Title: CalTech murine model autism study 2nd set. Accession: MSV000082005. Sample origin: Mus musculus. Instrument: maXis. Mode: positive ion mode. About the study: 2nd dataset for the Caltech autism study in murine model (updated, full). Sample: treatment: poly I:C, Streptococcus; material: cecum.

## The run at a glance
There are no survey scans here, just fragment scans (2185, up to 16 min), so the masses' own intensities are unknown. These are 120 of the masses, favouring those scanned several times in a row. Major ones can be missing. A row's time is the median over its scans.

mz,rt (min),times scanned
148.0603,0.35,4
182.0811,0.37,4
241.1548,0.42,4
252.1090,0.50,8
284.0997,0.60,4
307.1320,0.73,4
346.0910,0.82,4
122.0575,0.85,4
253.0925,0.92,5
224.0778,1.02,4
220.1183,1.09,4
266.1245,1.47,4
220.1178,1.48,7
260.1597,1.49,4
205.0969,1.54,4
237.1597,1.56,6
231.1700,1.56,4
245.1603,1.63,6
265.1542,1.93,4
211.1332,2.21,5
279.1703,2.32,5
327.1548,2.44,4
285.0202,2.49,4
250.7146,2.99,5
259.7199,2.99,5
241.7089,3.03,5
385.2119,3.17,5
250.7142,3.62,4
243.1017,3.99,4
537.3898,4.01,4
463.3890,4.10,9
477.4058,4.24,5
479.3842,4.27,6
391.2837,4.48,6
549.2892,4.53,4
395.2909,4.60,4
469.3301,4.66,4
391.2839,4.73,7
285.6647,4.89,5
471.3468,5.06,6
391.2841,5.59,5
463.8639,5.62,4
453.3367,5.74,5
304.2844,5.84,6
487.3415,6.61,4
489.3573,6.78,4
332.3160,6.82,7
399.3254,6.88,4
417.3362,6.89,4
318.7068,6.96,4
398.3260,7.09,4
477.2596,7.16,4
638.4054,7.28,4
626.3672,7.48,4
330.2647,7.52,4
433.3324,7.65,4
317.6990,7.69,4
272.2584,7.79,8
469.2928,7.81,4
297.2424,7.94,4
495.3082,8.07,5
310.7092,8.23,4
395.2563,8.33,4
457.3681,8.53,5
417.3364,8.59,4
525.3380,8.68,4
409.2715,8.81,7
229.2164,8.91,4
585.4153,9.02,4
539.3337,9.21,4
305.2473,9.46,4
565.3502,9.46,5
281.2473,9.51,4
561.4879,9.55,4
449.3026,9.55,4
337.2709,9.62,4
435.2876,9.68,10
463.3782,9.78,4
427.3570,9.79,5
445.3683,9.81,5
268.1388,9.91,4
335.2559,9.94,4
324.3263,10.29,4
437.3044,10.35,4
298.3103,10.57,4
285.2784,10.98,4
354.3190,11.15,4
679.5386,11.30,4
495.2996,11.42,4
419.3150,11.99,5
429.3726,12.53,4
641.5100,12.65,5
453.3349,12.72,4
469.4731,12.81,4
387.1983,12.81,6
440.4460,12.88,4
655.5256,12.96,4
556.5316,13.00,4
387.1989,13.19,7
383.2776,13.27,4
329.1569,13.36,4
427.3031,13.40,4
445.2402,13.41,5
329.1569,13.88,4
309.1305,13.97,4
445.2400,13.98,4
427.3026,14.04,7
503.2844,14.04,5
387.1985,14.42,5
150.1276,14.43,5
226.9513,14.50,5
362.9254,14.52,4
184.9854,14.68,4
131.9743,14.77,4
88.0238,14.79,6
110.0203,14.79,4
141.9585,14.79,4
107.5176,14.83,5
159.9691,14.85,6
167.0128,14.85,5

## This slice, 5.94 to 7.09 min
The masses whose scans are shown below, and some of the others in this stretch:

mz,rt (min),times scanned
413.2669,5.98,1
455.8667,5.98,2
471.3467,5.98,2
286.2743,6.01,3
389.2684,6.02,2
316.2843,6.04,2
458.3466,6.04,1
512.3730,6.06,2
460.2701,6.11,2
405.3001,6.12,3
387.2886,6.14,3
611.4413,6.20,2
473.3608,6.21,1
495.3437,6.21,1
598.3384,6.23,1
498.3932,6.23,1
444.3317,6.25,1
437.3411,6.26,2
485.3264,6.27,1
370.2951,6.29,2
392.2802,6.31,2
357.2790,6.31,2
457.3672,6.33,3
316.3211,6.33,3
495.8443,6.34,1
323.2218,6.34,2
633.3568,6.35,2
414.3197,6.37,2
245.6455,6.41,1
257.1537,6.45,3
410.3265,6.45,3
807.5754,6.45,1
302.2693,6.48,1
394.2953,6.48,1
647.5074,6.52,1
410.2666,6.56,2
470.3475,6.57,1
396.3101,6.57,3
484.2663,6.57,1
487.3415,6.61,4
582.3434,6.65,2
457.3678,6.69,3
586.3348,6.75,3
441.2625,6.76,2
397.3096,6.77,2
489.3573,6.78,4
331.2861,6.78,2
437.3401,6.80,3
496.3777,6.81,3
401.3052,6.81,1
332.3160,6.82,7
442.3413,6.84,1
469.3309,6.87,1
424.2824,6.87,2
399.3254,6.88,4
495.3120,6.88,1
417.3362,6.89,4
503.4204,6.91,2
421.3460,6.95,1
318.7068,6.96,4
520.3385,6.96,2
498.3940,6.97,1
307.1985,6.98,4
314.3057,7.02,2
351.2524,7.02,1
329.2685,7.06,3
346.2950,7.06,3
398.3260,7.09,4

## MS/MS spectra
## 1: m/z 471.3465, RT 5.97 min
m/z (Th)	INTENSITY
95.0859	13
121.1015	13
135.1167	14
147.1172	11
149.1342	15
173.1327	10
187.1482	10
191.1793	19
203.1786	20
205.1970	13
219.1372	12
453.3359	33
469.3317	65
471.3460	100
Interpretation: Likely formula C30H46O4 ([M+H]+, ion C30H47O4+). Estimated probability 0.84.
Peak assignments:
m/z 95.0859 C7H11+
m/z 121.1015 C9H13+
m/z 135.1167 C10H15+
m/z 147.1172 C11H15+
m/z 173.1327 C13H17+
m/z 187.1482 C14H19+
m/z 191.1793 C14H23+
m/z 203.1786 C15H23+
m/z 205.1970 C15H25+
m/z 219.1372 C14H19O2+
m/z 453.3359 C30H45O3+ (loss of H2O)
m/z 471.3460 precursor

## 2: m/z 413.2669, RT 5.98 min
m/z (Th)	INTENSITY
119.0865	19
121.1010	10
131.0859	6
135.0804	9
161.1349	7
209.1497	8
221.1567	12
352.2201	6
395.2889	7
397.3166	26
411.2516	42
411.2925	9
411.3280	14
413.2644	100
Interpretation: Tentative composition C24H38NaO4+.

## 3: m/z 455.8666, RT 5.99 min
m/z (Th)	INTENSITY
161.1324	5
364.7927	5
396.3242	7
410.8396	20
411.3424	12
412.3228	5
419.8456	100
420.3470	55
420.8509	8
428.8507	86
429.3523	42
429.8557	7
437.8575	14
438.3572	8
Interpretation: Mass differences fit H2O to 437.8575, 2 H2O to 419.8456. Fragments with one fitting formula: 161.1324 C12H17+.

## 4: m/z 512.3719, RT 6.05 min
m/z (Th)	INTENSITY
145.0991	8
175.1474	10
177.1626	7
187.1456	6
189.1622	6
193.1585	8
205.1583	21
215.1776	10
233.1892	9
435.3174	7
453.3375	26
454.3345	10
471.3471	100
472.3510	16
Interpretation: Tentative composition C32H50NO4+. This ion alone may not settle the call. Estimated probability 0.79.
Peak assignments:
m/z 175.1474 C13H19+
m/z 193.1585 C13H21O+
m/z 205.1583 C14H21O+
m/z 233.1892 C16H25O+
m/z 453.3375 C30H45O3+ (loss of C2H5NO)
m/z 454.3345 C29H44NO3+ (loss of C3H6O)
m/z 471.3471 C30H47O4+ (loss of C2H3N)

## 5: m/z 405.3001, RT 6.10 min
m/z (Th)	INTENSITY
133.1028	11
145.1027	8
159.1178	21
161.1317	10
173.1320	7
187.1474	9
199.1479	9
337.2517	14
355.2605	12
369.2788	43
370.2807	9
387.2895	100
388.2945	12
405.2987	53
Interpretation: Likely formula C25H40O4 ([M+H]+, ion C25H41O4+). Estimated probability 0.94. Class: Steroids and steroid derivatives.
Peak assignments:
m/z 159.1178 C12H15+
m/z 161.1317 C12H17+
m/z 173.1320 C13H17+
m/z 187.1474 C14H19+
m/z 199.1479 C15H19+
m/z 337.2517 C24H33O+
m/z 369.2788 C25H37O2+ (loss of 2 H2O)
m/z 387.2895 C25H39O3+ (loss of H2O)
m/z 405.2987 precursor

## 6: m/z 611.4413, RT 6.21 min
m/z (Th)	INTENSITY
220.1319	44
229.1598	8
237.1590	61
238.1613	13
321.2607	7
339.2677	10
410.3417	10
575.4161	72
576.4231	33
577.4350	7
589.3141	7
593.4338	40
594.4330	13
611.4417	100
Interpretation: Likely formula C37H58N2O5 ([M+H]+, ion C37H59N2O5+). Estimated probability 0.78. Class: Steroids and steroid derivatives.
Peak assignments:
m/z 220.1319 C13H18NO2+
m/z 229.1598 C16H21O+
m/z 237.1590 C13H21N2O2+
m/z 321.2607 C24H33+
m/z 339.2677 C24H35O+
m/z 410.3417 C28H44NO+
m/z 593.4338 C37H57N2O4+ (loss of H2O)
m/z 611.4417 precursor

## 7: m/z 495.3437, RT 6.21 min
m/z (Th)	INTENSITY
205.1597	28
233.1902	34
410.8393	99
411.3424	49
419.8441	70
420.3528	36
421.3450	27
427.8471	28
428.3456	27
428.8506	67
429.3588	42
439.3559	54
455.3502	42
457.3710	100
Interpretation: Ion formula C30H48NaO4+; adduct and structure open. This ion alone may not settle the call. Much of the strong signal is not assigned to this ion.

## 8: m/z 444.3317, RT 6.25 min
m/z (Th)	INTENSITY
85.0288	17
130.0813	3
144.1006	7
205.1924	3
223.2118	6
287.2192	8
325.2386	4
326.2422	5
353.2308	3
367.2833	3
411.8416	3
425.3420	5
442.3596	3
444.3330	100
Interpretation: CAR 17:1;O2, C24H45NO6, [M+H]+; acylcarnitine by its class-specific fragments. Only the carbons, unsaturation and extra oxygens of the chain are known.
Peak assignments:
m/z 85.0288 C4H5O2+
m/z 325.2386 C19H33O4+
m/z 367.2833 C22H39O4+ (loss of C2H7NO2)
m/z 444.3330 precursor

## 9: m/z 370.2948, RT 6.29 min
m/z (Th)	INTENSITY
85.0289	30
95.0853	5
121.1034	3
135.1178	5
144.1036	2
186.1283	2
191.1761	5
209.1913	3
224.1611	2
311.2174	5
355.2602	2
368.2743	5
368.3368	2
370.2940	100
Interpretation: Ion formula C21H40NO4+; adduct and structure open. Estimated probability 0.99.
Peak assignments:
m/z 85.0289 C4H5O2+
m/z 95.0853 C7H11+
m/z 135.1178 C10H15+
m/z 186.1283 C13H16N+
m/z 209.1913 C14H25O+
m/z 370.2940 precursor

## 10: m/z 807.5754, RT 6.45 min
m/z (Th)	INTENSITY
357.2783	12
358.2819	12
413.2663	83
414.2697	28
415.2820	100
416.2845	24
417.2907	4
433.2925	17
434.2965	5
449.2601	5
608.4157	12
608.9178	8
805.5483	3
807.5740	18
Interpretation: Ion formula C48H80NaO8+; adduct and structure open. Estimated probability 1.00. Class: Steroids and steroid derivatives.

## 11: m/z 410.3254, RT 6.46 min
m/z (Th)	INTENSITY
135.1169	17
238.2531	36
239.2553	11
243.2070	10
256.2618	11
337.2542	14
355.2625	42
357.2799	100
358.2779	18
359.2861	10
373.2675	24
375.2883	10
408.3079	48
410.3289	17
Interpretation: Ion formula C24H44NO4+; adduct and structure open.

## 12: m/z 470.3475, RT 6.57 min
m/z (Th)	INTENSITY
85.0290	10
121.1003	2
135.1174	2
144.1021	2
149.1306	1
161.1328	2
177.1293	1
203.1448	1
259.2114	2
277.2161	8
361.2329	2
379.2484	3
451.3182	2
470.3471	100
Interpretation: CAR 19:2;O2, C26H47NO6, [M+H]+; acylcarnitine by its class-specific fragments.
Peak assignments:
m/z 85.0290 C4H5O2+
m/z 121.1003 C9H13+
m/z 135.1174 C10H15+
m/z 144.1021 C7H14NO2+
m/z 161.1328 C12H17+
m/z 203.1448 C14H19O+
m/z 277.2161 C18H29O2+
m/z 470.3471 precursor

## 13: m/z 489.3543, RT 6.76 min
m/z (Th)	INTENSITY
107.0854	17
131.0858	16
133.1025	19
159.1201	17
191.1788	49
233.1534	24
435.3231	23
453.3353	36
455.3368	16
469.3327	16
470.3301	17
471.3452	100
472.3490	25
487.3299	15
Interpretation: Ion formula C30H49O5+; adduct and structure open. This scan alone may not settle the call. Estimated probability 0.96.
Peak assignments:
m/z 107.0854 C8H11+
m/z 131.0858 C10H11+
m/z 133.1025 C10H13+
m/z 191.1788 C14H23+
m/z 233.1534 C15H21O2+
m/z 435.3231 C30H43O2+ (loss of 3 H2O)
m/z 453.3353 C30H45O3+ (loss of 2 H2O)
m/z 471.3452 C30H47O4+ (loss of H2O)

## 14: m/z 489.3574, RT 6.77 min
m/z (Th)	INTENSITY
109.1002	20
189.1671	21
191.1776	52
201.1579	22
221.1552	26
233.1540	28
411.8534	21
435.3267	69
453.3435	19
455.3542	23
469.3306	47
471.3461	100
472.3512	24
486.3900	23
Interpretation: Ion formula C30H49O5+; adduct and structure open.

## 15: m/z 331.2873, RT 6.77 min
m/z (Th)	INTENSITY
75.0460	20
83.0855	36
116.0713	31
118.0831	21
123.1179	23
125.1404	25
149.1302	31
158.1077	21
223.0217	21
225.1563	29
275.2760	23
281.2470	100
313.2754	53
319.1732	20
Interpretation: Ion formula C19H39O4+; adduct and structure open. This scan alone may not settle the call.

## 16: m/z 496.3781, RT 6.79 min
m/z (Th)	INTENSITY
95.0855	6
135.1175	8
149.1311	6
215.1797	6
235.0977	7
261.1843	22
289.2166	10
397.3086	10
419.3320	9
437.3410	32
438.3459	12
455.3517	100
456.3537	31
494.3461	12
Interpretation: Tentative composition C32H50NO3+. This ion alone may not settle the call. Estimated probability 0.75.
Peak assignments:
m/z 95.0855 C7H11+
m/z 135.1175 C10H15+
m/z 215.1797 C16H23+
m/z 261.1843 C17H25O2+
m/z 289.2166 C19H29O2+
m/z 397.3086 C27H41O2+ (loss of C5H9NO)
m/z 419.3320 C30H43O+ (loss of C2H7NO2)
m/z 437.3410 C30H45O2+ (loss of C2H5NO)
m/z 455.3517 C30H47O3+ (loss of C2H3N)

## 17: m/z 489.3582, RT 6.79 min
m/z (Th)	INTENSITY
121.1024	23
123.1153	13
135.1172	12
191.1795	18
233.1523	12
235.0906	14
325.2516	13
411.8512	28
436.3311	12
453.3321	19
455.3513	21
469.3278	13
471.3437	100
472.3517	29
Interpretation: Ion formula C30H49O5+; adduct and structure open.

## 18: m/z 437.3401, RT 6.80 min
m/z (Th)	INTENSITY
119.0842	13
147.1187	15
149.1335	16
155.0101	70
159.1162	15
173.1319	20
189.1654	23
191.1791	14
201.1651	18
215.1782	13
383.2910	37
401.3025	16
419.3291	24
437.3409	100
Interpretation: Tentative composition C30H45O2+. Estimated probability 0.71.
Peak assignments:
m/z 149.1335 C11H17+
m/z 159.1162 C12H15+
m/z 173.1319 C13H17+
m/z 189.1654 C14H21+
m/z 191.1791 C14H23+
m/z 201.1651 C15H21+
m/z 215.1782 C16H23+
m/z 419.3291 C30H43O+ (loss of H2O)
m/z 437.3409 precursor

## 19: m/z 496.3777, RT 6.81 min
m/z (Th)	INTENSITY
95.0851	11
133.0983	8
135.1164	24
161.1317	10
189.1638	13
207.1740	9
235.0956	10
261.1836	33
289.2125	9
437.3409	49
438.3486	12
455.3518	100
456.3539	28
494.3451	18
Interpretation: Tentative composition C32H50NO3+. This ion alone may not settle the call. Estimated probability 0.73.
Peak assignments:
m/z 95.0851 C7H11+
m/z 135.1164 C10H15+
m/z 161.1317 C12H17+
m/z 189.1638 C14H21+
m/z 207.1740 C14H23O+
m/z 261.1836 C17H25O2+
m/z 437.3409 C30H45O2+ (loss of C2H5NO)
m/z 438.3486 C30H46O2+•
m/z 455.3518 C30H47O3+ (loss of C2H3N)

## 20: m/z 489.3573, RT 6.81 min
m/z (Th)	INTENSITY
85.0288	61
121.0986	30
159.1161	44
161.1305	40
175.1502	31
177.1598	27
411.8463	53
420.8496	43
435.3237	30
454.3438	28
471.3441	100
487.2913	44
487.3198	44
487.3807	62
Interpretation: Ion formula C30H49O5+; adduct and structure open.

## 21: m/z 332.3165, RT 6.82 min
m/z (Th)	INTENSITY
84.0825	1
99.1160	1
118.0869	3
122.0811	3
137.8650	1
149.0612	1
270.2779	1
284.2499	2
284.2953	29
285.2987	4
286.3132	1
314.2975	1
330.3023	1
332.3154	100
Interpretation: Likely formula C19H41NO3 ([M+H]+, ion C19H42NO3+). Estimated probability 0.76.
Chance of each structure for C19H41NO3 [M+H]+:
CCCCCCCCCCCCCCC[N+]([O-])(CCO)CCO (in silico), p=20%
none of these, p=80%
Peak assignments:
m/z 118.0869 C5H12NO2+
m/z 122.0811 C4H12NO3+
m/z 270.2779 C17H36NO+ (loss of C2H6O2)
m/z 284.2953 C18H38NO+ (loss of CH4O2)
m/z 332.3154 precursor

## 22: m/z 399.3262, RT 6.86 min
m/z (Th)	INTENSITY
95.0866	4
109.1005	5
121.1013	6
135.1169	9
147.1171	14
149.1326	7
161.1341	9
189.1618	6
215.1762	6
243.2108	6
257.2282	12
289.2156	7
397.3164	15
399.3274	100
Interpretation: Tentative composition C27H43O2+. Estimated probability 0.87. Class: Steroids and steroid derivatives.
Chance of each structure:
3-hydroxy-5-cholestenoic acid, CC(CCCC(C)C1CCC2C3CC=C4CC(O)CCC4(C)C3CCC12C)C(=O)O as [M+H-H2O]+, p=45%
3beta,12alpha-Dihydroxy-5beta-cholestan-26-oic acid, CC(CCCC(C)C1CCC2C3CCC4CC(O)CCC4(C)C3CC(O)C12C)C(=O)O as [M+H-2H2O]+, p=7%
none of these, p=48%
Peak assignments:
m/z 95.0866 C7H11+
m/z 109.1005 C8H13+
m/z 121.1013 C9H13+
m/z 135.1169 C10H15+
m/z 147.1171 C11H15+
m/z 149.1326 C11H17+
m/z 243.2108 C18H27+
m/z 257.2282 C19H29+
m/z 289.2156 C19H29O2+
m/z 399.3274 precursor

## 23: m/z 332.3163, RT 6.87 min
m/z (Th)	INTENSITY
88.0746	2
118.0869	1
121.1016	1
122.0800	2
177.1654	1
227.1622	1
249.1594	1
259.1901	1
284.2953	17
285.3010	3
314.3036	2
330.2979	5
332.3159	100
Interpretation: Likely formula C19H41NO3 ([M+H]+, ion C19H42NO3+). Estimated probability 0.78.
Chance of each structure for C19H41NO3 [M+H]+:
CCCCCCCCCCCCCCC[N+]([O-])(CCO)CCO (in silico), p=20%
none of these, p=80%
Peak assignments:
m/z 118.0869 C5H12NO2+
m/z 284.2953 C18H38NO+ (loss of CH4O2)
m/z 314.3036 C19H40NO2+ (loss of H2O)
m/z 332.3159 precursor

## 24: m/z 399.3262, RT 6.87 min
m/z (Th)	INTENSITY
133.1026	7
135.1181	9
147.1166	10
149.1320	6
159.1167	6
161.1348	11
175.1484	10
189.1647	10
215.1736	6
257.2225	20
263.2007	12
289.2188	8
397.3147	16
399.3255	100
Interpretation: Ion formula C27H43O2+; adduct and structure open. Estimated probability 0.95. Class: Steroids and steroid derivatives.
Chance of each structure:
3-hydroxy-5-cholestenoic acid, CC(CCCC(C)C1CCC2C3CC=C4CC(O)CCC4(C)C3CCC12C)C(=O)O as [M+H-H2O]+, p=17%
3beta,7beta-Dihydroxy-5beta-cholestan-26-oic acid, CC(CCCC(C)C1CCC2C3C(O)CC4CC(O)CCC4(C)C3CCC12C)C(=O)O as [M+H-2H2O]+, p=5%
none of these, p=78%
Peak assignments:
m/z 133.1026 C10H13+
m/z 135.1181 C10H15+
m/z 147.1166 C11H15+
m/z 149.1320 C11H17+
m/z 159.1167 C12H15+
m/z 175.1484 C13H19+
m/z 189.1647 C14H21+
m/z 263.2007 C17H27O2+
m/z 289.2188 C19H29O2+
m/z 399.3255 precursor

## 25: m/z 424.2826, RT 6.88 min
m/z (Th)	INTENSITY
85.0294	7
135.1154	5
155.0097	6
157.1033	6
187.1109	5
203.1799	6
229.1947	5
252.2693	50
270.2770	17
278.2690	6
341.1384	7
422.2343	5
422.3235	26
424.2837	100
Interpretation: Tentative composition C20H43NO6P+. Estimated probability 0.58.
Peak assignments:
m/z 85.0294 C4H5O2+
m/z 155.0097 C3H8O5P+
m/z 187.1109 C13H15O+
m/z 203.1799 C15H23+
m/z 229.1947 C17H25+
m/z 252.2693 C17H34N+
m/z 424.2837 precursor

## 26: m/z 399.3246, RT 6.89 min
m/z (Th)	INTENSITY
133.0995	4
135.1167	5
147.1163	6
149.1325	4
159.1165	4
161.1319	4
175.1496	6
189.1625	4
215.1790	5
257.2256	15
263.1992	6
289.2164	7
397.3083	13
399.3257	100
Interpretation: Ion formula C27H43O2+; adduct and structure open. Estimated probability 0.97.
Peak assignments:
m/z 135.1167 C10H15+
m/z 147.1163 C11H15+
m/z 149.1325 C11H17+
m/z 159.1165 C12H15+
m/z 161.1319 C12H17+
m/z 175.1496 C13H19+
m/z 215.1790 C16H23+
m/z 257.2256 C19H29+
m/z 263.1992 C17H27O2+
m/z 289.2164 C19H29O2+
m/z 399.3257 precursor

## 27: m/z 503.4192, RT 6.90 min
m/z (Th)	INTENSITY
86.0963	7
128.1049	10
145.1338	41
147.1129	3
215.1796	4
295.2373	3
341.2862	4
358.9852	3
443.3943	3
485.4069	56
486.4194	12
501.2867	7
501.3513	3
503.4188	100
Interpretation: Tentative composition C31H55N2O3+. This scan alone may not settle the call.

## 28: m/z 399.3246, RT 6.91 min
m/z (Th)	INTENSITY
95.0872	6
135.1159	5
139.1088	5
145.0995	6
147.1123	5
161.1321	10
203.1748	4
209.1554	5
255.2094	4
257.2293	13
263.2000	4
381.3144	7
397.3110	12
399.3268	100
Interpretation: Tentative composition C27H43O2+.

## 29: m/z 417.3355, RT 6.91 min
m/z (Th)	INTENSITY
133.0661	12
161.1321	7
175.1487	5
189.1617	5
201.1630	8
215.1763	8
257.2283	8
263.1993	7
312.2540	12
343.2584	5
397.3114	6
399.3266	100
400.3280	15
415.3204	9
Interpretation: Likely formula C27H44O3 ([M+H]+, ion C27H45O3+). Estimated probability 0.83. Class: Steroids and steroid derivatives.
Peak assignments:
m/z 133.0661 C9H9O+
m/z 161.1321 C12H17+
m/z 175.1487 C13H19+
m/z 201.1630 C15H21+
m/z 257.2283 C19H29+
m/z 263.1993 C17H27O2+
m/z 399.3266 C27H43O2+ (loss of H2O)

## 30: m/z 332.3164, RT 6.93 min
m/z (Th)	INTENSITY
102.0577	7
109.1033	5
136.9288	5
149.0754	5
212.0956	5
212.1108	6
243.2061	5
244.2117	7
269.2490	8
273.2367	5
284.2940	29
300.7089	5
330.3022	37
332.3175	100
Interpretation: Tentative composition C19H42NO3+.

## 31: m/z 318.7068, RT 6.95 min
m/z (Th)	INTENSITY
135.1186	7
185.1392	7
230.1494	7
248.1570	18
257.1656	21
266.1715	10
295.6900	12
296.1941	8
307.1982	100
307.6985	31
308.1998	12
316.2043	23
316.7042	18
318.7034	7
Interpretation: Not annotated.

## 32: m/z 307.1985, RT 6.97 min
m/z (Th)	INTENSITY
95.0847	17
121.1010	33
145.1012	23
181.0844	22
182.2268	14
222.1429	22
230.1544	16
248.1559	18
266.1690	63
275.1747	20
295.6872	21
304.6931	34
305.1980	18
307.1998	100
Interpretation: Fragments with one fitting formula: 121.1010 C9H13+.

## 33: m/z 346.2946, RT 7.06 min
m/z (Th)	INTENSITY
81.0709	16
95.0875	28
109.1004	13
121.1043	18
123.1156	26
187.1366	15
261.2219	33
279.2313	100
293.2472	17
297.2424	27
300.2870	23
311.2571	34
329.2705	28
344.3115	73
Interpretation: Likely formula C19H36O4 ([M+NH4]+, ion C19H40NO4+). Estimated probability 0.96.
Peak assignments:
m/z 81.0709 C6H9+
m/z 109.1004 C8H13+
m/z 261.2219 C18H29O+
m/z 279.2313 C18H31O2+
m/z 293.2472 C19H33O2+ (loss of 2 H2O + NH3)
m/z 297.2424 C18H33O3+
m/z 311.2571 C19H35O3+ (loss of H2O + NH3)
m/z 329.2705 C19H37O4+ (loss of NH3)

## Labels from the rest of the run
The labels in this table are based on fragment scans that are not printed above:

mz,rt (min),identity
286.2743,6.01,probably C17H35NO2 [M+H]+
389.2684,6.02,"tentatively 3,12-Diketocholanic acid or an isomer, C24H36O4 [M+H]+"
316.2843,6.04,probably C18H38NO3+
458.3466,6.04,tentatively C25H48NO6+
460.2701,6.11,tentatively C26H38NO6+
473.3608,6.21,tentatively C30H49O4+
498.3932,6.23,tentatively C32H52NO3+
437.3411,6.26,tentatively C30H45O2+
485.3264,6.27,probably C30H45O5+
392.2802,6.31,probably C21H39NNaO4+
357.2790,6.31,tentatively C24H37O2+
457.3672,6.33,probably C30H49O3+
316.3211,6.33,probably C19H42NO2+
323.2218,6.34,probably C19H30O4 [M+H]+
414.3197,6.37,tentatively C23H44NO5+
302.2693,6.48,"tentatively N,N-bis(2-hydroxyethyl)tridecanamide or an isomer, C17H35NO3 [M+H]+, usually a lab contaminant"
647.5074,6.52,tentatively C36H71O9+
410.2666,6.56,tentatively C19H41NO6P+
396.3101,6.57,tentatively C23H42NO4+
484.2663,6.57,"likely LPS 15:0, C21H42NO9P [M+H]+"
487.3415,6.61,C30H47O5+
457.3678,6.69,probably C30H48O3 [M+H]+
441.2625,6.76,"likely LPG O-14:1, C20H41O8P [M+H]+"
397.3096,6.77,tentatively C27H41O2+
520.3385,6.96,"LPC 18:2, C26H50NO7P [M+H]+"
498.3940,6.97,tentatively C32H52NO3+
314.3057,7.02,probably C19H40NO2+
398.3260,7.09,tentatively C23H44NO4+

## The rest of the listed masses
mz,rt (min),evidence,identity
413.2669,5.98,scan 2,tentatively C24H38NaO4+
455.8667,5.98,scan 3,not assigned
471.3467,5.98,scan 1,probably C30H46O4 [M+H]+
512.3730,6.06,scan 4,tentatively C32H50NO4+
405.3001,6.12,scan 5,probably C25H40O4 [M+H]+
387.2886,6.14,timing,probably [M+H-H2O]+ of the molecule that gives 405.3001 (C25H40O4)
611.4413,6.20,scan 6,probably C37H58N2O5 [M+H]+
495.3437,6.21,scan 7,probably C30H48NaO4+ (the spectrum may be mixed)
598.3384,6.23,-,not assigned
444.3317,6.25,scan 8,"CAR 17:1;O2, C24H45NO6 [M+H]+"
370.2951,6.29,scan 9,C21H40NO4+
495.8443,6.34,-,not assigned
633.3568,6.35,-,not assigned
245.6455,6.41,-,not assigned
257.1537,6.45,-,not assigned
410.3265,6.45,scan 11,probably C24H44NO4+
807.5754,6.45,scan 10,C48H80NaO8+
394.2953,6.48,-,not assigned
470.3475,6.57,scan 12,"CAR 19:2;O2, C26H47NO6 [M+H]+"
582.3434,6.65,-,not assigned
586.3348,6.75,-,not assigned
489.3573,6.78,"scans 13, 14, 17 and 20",probably C30H49O5+
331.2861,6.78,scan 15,probably C19H39O4+
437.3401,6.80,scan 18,tentatively C30H45O2+
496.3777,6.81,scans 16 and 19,tentatively C32H50NO3+
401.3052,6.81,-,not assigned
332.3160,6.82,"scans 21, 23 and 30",probably C19H41NO3 [M+H]+
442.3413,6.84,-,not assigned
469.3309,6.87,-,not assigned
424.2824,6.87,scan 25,tentatively C20H43NO6P+
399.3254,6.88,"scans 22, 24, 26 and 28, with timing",probably [M+H-H2O]+ of the molecule that gives 417.3362 (C27H44O3)
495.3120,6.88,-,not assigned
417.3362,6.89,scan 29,probably C27H44O3 [M+H]+
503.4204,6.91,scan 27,tentatively C31H55N2O3+
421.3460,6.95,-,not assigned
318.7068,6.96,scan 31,not assigned
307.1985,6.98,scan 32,not assigned
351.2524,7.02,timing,probably [M+Na]+ of the molecule that gives 346.2950 (C19H36O4)
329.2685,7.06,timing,probably [M+H]+ of the molecule that gives 346.2950 (C19H36O4)
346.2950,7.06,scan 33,probably C19H36O4 [M+NH4]+

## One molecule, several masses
- At 6.12 min, 2 masses probably come from one molecule, C25H40O4: 405.3001 [M+H]+ and 387.2886 [M+H-H2O]+.
- At 6.89 min, 2 masses probably come from one molecule, C27H44O3: 417.3362 [M+H]+ and 399.3254 [M+H-H2O]+.
- At 7.06 min, 3 masses probably come from one molecule, C19H36O4: 346.2950 [M+NH4]+, 329.2685 [M+H]+ and 351.2524 [M+Na]+.